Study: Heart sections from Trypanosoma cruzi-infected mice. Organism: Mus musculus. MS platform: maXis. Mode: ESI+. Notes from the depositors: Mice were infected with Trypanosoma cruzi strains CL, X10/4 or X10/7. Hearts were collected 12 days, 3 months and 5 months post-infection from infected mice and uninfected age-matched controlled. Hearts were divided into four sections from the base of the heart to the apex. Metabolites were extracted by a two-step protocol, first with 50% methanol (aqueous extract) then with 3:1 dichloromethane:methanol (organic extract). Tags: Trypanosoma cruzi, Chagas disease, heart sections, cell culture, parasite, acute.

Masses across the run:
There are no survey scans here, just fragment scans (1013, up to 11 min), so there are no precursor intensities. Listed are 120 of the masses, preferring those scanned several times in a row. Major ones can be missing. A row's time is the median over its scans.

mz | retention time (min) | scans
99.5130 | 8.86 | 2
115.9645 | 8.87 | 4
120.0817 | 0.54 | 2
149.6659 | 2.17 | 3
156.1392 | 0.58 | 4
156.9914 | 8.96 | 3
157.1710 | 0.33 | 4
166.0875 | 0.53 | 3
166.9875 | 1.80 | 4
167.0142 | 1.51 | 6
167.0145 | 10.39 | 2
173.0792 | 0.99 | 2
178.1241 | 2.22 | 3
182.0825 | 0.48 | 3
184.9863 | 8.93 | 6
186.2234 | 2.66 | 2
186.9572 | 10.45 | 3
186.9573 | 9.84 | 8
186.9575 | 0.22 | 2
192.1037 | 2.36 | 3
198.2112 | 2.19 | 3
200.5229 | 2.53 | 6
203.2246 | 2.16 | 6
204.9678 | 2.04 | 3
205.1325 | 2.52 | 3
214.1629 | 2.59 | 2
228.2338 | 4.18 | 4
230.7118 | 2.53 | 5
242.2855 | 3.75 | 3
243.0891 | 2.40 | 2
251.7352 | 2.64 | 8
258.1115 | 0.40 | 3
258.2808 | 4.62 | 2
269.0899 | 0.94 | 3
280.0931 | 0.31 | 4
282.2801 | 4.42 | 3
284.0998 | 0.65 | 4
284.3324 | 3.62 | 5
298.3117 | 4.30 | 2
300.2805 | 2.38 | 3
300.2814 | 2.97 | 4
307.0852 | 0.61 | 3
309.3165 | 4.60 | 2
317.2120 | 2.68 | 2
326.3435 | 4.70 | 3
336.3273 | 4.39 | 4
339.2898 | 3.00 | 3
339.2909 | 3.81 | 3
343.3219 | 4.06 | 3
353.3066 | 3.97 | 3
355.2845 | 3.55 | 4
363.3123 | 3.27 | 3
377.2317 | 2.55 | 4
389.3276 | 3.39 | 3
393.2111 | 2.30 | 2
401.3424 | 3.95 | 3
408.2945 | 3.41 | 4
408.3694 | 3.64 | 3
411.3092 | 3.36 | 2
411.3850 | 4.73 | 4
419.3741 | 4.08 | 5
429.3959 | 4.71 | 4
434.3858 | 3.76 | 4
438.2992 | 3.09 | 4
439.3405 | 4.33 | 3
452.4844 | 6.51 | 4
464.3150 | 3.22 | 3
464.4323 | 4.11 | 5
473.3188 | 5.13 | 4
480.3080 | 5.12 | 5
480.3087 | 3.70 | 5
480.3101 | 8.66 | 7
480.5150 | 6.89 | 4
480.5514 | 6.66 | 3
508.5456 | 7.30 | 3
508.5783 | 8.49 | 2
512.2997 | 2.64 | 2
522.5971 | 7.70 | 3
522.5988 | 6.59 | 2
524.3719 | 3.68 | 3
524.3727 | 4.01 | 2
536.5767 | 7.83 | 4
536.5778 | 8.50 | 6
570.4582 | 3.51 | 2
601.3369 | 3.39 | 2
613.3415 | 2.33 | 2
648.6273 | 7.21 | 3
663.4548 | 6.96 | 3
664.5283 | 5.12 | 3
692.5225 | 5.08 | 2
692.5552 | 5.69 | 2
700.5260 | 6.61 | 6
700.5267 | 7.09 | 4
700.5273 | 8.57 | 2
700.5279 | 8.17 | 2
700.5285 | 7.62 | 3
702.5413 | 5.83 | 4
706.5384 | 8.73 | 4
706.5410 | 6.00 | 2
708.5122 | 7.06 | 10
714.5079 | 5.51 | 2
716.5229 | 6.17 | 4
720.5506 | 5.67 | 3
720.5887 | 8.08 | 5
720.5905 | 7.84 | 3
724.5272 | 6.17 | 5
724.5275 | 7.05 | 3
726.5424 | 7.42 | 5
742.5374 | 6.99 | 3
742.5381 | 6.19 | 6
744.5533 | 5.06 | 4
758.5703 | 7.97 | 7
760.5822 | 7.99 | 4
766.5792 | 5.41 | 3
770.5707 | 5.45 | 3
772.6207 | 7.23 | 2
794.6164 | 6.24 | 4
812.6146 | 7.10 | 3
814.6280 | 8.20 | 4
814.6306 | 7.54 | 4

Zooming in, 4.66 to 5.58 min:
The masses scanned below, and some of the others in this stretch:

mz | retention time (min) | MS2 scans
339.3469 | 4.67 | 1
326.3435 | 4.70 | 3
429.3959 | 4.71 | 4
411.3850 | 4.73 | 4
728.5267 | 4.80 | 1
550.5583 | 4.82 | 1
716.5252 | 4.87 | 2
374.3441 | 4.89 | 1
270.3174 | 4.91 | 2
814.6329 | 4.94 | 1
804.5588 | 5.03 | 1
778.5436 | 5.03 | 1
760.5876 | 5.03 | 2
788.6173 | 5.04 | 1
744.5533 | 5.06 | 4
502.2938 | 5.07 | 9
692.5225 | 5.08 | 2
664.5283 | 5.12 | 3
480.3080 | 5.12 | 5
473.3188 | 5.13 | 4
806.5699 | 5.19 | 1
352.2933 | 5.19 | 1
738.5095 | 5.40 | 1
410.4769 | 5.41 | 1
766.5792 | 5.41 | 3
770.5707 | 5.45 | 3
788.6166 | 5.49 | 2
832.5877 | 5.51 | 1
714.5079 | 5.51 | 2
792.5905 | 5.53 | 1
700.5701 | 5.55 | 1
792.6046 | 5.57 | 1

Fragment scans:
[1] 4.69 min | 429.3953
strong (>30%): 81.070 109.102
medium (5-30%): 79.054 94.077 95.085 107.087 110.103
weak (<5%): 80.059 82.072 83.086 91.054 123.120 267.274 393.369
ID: Ion formula probably C26H53O4+. This scan alone may not settle the call.
Peaks:
- 109.102 = C8H13+
- 107.087 = C8H11+
- 95.085 = C7H11+
- 83.086 = C6H11+
- 81.070 = C6H9+
- 79.054 = C6H7+

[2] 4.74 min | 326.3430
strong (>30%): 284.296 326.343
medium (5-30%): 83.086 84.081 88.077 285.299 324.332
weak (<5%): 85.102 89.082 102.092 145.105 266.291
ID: C21H44NO+; most likely C21H43NO as [M+H]+. No structure assigned.
Chance of each structure for C21H43NO [M+H]+:
- N-propyloctadecanamide, CCCCCCCCCCCCCCCCCC(=O)NCCC: 0.20
- none of these: 0.80
Peaks:
- 326.343 = precursor
- 284.296 = C18H38NO+
- 88.077 = C4H10NO+
- 85.102 = C6H13+
- 84.081 = C5H10N+
- 83.086 = C6H11+

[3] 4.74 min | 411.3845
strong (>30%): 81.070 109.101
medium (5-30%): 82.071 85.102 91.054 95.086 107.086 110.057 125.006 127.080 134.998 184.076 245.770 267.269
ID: Ion formula probably C26H51O3+.
Peaks:
- 267.269 = C18H35O+
- 109.101 = C8H13+
- 107.086 = C8H11+
- 95.086 = C7H11+
- 91.054 = C7H7+
- 85.102 = C6H13+
- 81.070 = C6H9+

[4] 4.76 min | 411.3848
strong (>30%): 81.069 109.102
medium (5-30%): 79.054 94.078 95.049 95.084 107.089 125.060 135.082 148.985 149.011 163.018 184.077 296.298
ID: Ion formula probably C26H51O3+. This scan alone may not settle the call.
Peaks:
- 135.082 = C9H11O+
- 125.060 = C7H9O2+
- 109.102 = C8H13+
- 95.084 = C7H11+
- 95.049 = C6H7O+
- 81.069 = C6H9+
- 79.054 = C6H7+

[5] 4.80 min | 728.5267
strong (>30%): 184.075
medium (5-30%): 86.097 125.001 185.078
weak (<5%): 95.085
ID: PC 32:3, C40H74NO8P, [M+H]+; phosphatidylcholine by its class-specific fragments.
Peaks:
- 86.097 = C5H12N+

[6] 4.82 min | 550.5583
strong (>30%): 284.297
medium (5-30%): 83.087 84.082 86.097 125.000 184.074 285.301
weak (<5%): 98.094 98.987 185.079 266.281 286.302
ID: Formula candidates: C36H72NO2+, score 0.67. Assuming C36H72NO2+: fragments: 284.297 C18H38NO+, 86.097 C5H12N+, 84.082 C5H10N+, 83.087 C6H11+.

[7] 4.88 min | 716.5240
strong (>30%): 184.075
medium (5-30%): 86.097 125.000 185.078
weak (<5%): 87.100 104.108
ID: The ion is C39H75NO8P+. Likely class: Glycerophospholipids.
Peaks:
- 86.097 = C5H12N+

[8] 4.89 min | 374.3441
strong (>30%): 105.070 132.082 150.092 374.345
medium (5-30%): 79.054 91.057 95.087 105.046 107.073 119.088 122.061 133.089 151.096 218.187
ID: Formula candidates: C25H44NO+, score 0.58. The first would be C25H43NO as [M+H]+. Assuming C25H44NO+: assigned product ions: 150.092 C9H12NO+, 132.082 C9H10N+, 122.061 C7H8NO+, 119.088 C9H11+, 105.070 C8H9+, 95.087 C7H11+, 79.054 C6H7+.

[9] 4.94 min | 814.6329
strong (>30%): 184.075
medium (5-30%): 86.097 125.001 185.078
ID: Lipid: PC 38:2 (C46H88NO8P, [M+H]+).
Peaks:
- 86.097 = C5H12N+

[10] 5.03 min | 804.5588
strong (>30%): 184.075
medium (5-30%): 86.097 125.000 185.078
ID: phosphatidylcholine; PC 38:7; C46H78NO8P; [M+H]+.
Peaks:
- 86.097 = C5H12N+

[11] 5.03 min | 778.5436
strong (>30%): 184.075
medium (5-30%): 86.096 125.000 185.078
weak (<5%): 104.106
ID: PC 36:6, C44H76NO8P, [M+H]+ (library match). Sum composition; the individual chains are not resolved. (phosphatidylcholine).
Peaks:
- 104.106 = C5H14NO+
- 86.096 = C5H12N+

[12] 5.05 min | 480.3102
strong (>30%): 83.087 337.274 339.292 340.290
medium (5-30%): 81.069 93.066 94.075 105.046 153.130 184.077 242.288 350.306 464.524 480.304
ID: Ion formula probably C23H47NO7P+. Likely class: Glycerophospholipids.
Peaks:
- 480.304 = precursor
- 350.306 = C22H40NO2+
- 339.292 = C21H39O3+
- 337.274 = C21H37O3+
- 83.087 = C6H11+
- 81.069 = C6H9+

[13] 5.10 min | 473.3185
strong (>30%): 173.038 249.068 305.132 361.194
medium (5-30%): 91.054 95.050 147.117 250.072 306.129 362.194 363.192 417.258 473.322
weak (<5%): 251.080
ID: C29H46O3P+; most likely C29H45O3P as [M+H]+. No structure assigned. Likely class: Benzene and substituted derivatives.
Chance of each structure for C29H45O3P [M+H]+:
- CC(C)(C)c1ccc(OP(C)(=O)Oc2ccc(C(C)(C)C)cc2C(C)(C)C)c(C(C)(C)C)c1: 0.25
- bis(2,4-ditert-butylphenyl) methyl phosphite, COP(Oc1ccc(C(C)(C)C)cc1C(C)(C)C)Oc1ccc(C(C)(C)C)cc1C(C)(C)C: 0.14
- Cc1cc(C(C)(C)C)c(OP(O)Oc2ccc(C(C)(C)C)cc2C(C)(C)C)c(C(C)(C)C)c1: 0.11
- none of these: 0.50
Peaks:
- 473.322 = precursor
- 417.258 = C25H38O3P+
- 361.194 = C21H30O3P+
- 305.132 = C17H22O3P+
- 147.117 = C11H15+
- 91.054 = C7H7+

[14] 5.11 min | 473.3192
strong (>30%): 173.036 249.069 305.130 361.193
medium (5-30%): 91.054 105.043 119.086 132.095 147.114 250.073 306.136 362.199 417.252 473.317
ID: C29H46O3P+; most likely C29H45O3P as [M+H]+. No structure assigned. Likely class: Benzene and substituted derivatives.
Chance of each structure for C29H45O3P [M+H]+:
- CC(C)(C)c1ccc(OP(C)(=O)Oc2ccc(C(C)(C)C)cc2C(C)(C)C)c(C(C)(C)C)c1: 0.25
- bis(2,4-ditert-butylphenyl) methyl phosphite, COP(Oc1ccc(C(C)(C)C)cc1C(C)(C)C)Oc1ccc(C(C)(C)C)cc1C(C)(C)C: 0.14
- Cc1cc(C(C)(C)C)c(OP(O)Oc2ccc(C(C)(C)C)cc2C(C)(C)C)c(C(C)(C)C)c1: 0.11
- none of these: 0.50
Peaks:
- 473.317 = precursor
- 417.252 = C25H38O3P+
- 361.193 = C21H30O3P+
- 305.130 = C17H22O3P+
- 173.036 = C7H10O3P+
- 119.086 = C9H11+
- 91.054 = C7H7+

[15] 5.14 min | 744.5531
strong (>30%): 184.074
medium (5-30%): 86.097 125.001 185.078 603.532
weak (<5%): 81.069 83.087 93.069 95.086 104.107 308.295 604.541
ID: The ion is C41H79NO8P+. Likely class: Glycerophospholipids.
Peaks:
- 604.541 = C35H75NO4P+
- 603.532 = C39H71O4+
- 86.097 = C5H12N+

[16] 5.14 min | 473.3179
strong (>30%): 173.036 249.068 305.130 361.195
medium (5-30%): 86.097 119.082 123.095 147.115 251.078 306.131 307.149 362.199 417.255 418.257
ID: C29H46O3P+; most likely C29H45O3P as [M+H]+. No structure assigned. Likely class: Benzene and substituted derivatives.
Chance of each structure for C29H45O3P [M+H]+:
- CC(C)(C)c1ccc(OP(C)(=O)Oc2ccc(C(C)(C)C)cc2C(C)(C)C)c(C(C)(C)C)c1: 0.25
- bis(2,4-ditert-butylphenyl) methyl phosphite, COP(Oc1ccc(C(C)(C)C)cc1C(C)(C)C)Oc1ccc(C(C)(C)C)cc1C(C)(C)C: 0.14
- Cc1cc(C(C)(C)C)c(OP(O)Oc2ccc(C(C)(C)C)cc2C(C)(C)C)c(C(C)(C)C)c1: 0.11
- none of these: 0.50
Peaks:
- 417.255 = C25H38O3P+
- 361.195 = C21H30O3P+
- 307.149 = C17H24O3P+
- 305.130 = C17H22O3P+
- 173.036 = C7H10O3P+
- 147.115 = C11H15+

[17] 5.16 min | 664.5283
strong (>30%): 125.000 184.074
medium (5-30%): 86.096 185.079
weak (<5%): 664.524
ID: [M+H]+ of PC O-28:0, C36H74NO7P (rule-based lipid annotation).
Peaks:
- 664.524 = precursor
- 86.096 = C5H12N+

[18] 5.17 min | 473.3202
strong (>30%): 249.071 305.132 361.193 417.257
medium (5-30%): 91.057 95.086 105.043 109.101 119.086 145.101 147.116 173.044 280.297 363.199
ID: The ion is C29H46O3P+. This scan alone may not settle the call.

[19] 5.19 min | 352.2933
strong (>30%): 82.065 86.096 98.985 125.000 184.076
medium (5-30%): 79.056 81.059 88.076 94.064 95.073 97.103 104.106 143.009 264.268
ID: Small ions: 104.106 C5H14NO+, 97.103 C7H13+, 88.076 C4H10NO+, 86.096 C5H12N+, 79.056 C6H7+.

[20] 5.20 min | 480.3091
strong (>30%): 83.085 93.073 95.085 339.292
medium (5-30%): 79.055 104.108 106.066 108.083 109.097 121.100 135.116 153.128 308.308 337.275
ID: The ion is C23H47NO7P+. Likely class: Glycerophospholipids.
Peaks:
- 339.292 = C21H39O3+
- 337.275 = C21H37O3+
- 153.128 = C10H17O+
- 135.116 = C10H15+
- 121.100 = C9H13+
- 108.083 = C7H10N+
- 106.066 = C7H8N+
- 104.108 = C5H14NO+
- 95.085 = C7H11+
- 83.085 = C6H11+
- 79.055 = C6H7+

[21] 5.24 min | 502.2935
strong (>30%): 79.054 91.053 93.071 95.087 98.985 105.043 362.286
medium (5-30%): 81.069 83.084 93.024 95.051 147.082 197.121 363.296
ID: Probably LPE 18:1, C23H46NO7P, as [M+Na]+. Another ion of the same compound would help confirm this.
Peaks:
- 147.082 = C10H11O+
- 95.087 = C7H11+
- 95.051 = C6H7O+
- 93.071 = C7H9+
- 79.054 = C6H7+

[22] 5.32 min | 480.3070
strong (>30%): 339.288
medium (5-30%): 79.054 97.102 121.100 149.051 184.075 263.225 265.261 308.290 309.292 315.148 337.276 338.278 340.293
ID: The ion is C23H47NO7P+. Likely class: Glycerophospholipids.
Peaks:
- 339.288 = C21H39O3+
- 338.278 = C17H41NO3P+
- 337.276 = C21H37O3+
- 121.100 = C9H13+
- 97.102 = C7H13+
- 79.054 = C6H7+

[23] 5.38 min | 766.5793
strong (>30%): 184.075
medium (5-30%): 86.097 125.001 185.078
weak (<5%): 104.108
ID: Level 3: PC O-36:5 | C44H80NO7P | [M+H]+.
Peaks:
- 86.097 = C5H12N+

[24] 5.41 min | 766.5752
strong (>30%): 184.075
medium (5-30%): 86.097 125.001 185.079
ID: [M+H]+ of PC O-36:5, C44H80NO7P (rule-based lipid annotation).
Peaks:
- 86.097 = C5H12N+

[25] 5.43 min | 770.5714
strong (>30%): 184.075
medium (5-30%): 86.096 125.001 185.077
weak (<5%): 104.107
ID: The ion is C43H81NO8P+. Likely class: Glycerophospholipids.
Peaks:
- 86.096 = C5H12N+

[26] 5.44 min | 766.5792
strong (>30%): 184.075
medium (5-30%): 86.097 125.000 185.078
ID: Lipid: PC O-36:5 (C44H80NO7P, [M+H]+). Only the total of carbons and double bonds is known.
Peaks:
- 86.097 = C5H12N+

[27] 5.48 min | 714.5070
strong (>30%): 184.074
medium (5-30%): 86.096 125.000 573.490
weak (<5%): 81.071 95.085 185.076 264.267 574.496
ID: Ion formula probably C39H73NO8P+.
Peaks:
- 573.490 = C37H65O4+
- 95.085 = C7H11+
- 86.096 = C5H12N+
- 81.071 = C6H9+

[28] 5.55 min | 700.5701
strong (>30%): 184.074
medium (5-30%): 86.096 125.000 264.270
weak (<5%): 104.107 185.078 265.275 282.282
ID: Small ions: 86.096 C5H12N+. Formula candidates: C40H79NO6P+, score 0.17. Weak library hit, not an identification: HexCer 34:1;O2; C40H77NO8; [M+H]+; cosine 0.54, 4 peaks.

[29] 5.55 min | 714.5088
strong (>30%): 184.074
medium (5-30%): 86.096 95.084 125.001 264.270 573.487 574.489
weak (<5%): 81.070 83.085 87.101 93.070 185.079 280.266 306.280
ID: Ion formula probably C39H73NO8P+.
Peaks:
- 573.487 = C37H65O4+
- 264.270 = C18H34N+
- 95.084 = C7H11+
- 86.096 = C5H12N+
- 81.070 = C6H9+

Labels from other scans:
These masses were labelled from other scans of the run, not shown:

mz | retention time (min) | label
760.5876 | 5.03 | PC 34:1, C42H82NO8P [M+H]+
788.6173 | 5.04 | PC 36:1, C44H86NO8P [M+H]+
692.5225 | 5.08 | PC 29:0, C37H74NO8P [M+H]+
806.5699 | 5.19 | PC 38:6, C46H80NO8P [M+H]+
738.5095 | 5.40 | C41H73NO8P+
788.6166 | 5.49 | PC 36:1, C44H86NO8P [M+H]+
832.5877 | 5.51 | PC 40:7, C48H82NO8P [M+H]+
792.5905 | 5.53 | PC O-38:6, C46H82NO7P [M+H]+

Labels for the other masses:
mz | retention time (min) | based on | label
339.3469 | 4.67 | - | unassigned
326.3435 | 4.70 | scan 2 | probably C21H43NO [M+H]+
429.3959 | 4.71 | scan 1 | tentatively C26H53O4+
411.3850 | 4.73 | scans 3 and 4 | tentatively C26H51O3+
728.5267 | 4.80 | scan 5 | PC 32:3, C40H74NO8P [M+H]+
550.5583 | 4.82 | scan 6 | unassigned
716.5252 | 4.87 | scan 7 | C39H75NO8P+
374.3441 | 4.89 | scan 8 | unassigned
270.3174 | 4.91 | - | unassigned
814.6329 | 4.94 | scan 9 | PC 38:2, C46H88NO8P [M+H]+
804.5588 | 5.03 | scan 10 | PC 38:7, C46H78NO8P [M+H]+
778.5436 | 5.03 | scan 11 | putatively PC 36:6, C44H76NO8P [M+H]+
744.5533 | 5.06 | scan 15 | C41H79NO8P+
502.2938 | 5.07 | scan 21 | likely LPE 18:1, C23H46NO7P [M+Na]+
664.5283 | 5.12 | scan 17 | PC O-28:0, C36H74NO7P [M+H]+
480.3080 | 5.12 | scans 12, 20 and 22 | tentatively C23H47NO7P+
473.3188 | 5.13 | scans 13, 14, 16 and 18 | probably C29H45O3P [M+H]+
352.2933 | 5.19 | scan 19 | unassigned
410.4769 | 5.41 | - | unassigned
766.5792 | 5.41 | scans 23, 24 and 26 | PC O-36:5, C44H80NO7P [M+H]+
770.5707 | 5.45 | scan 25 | C43H81NO8P+
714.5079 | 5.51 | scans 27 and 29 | tentatively C39H73NO8P+
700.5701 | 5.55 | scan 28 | unassigned
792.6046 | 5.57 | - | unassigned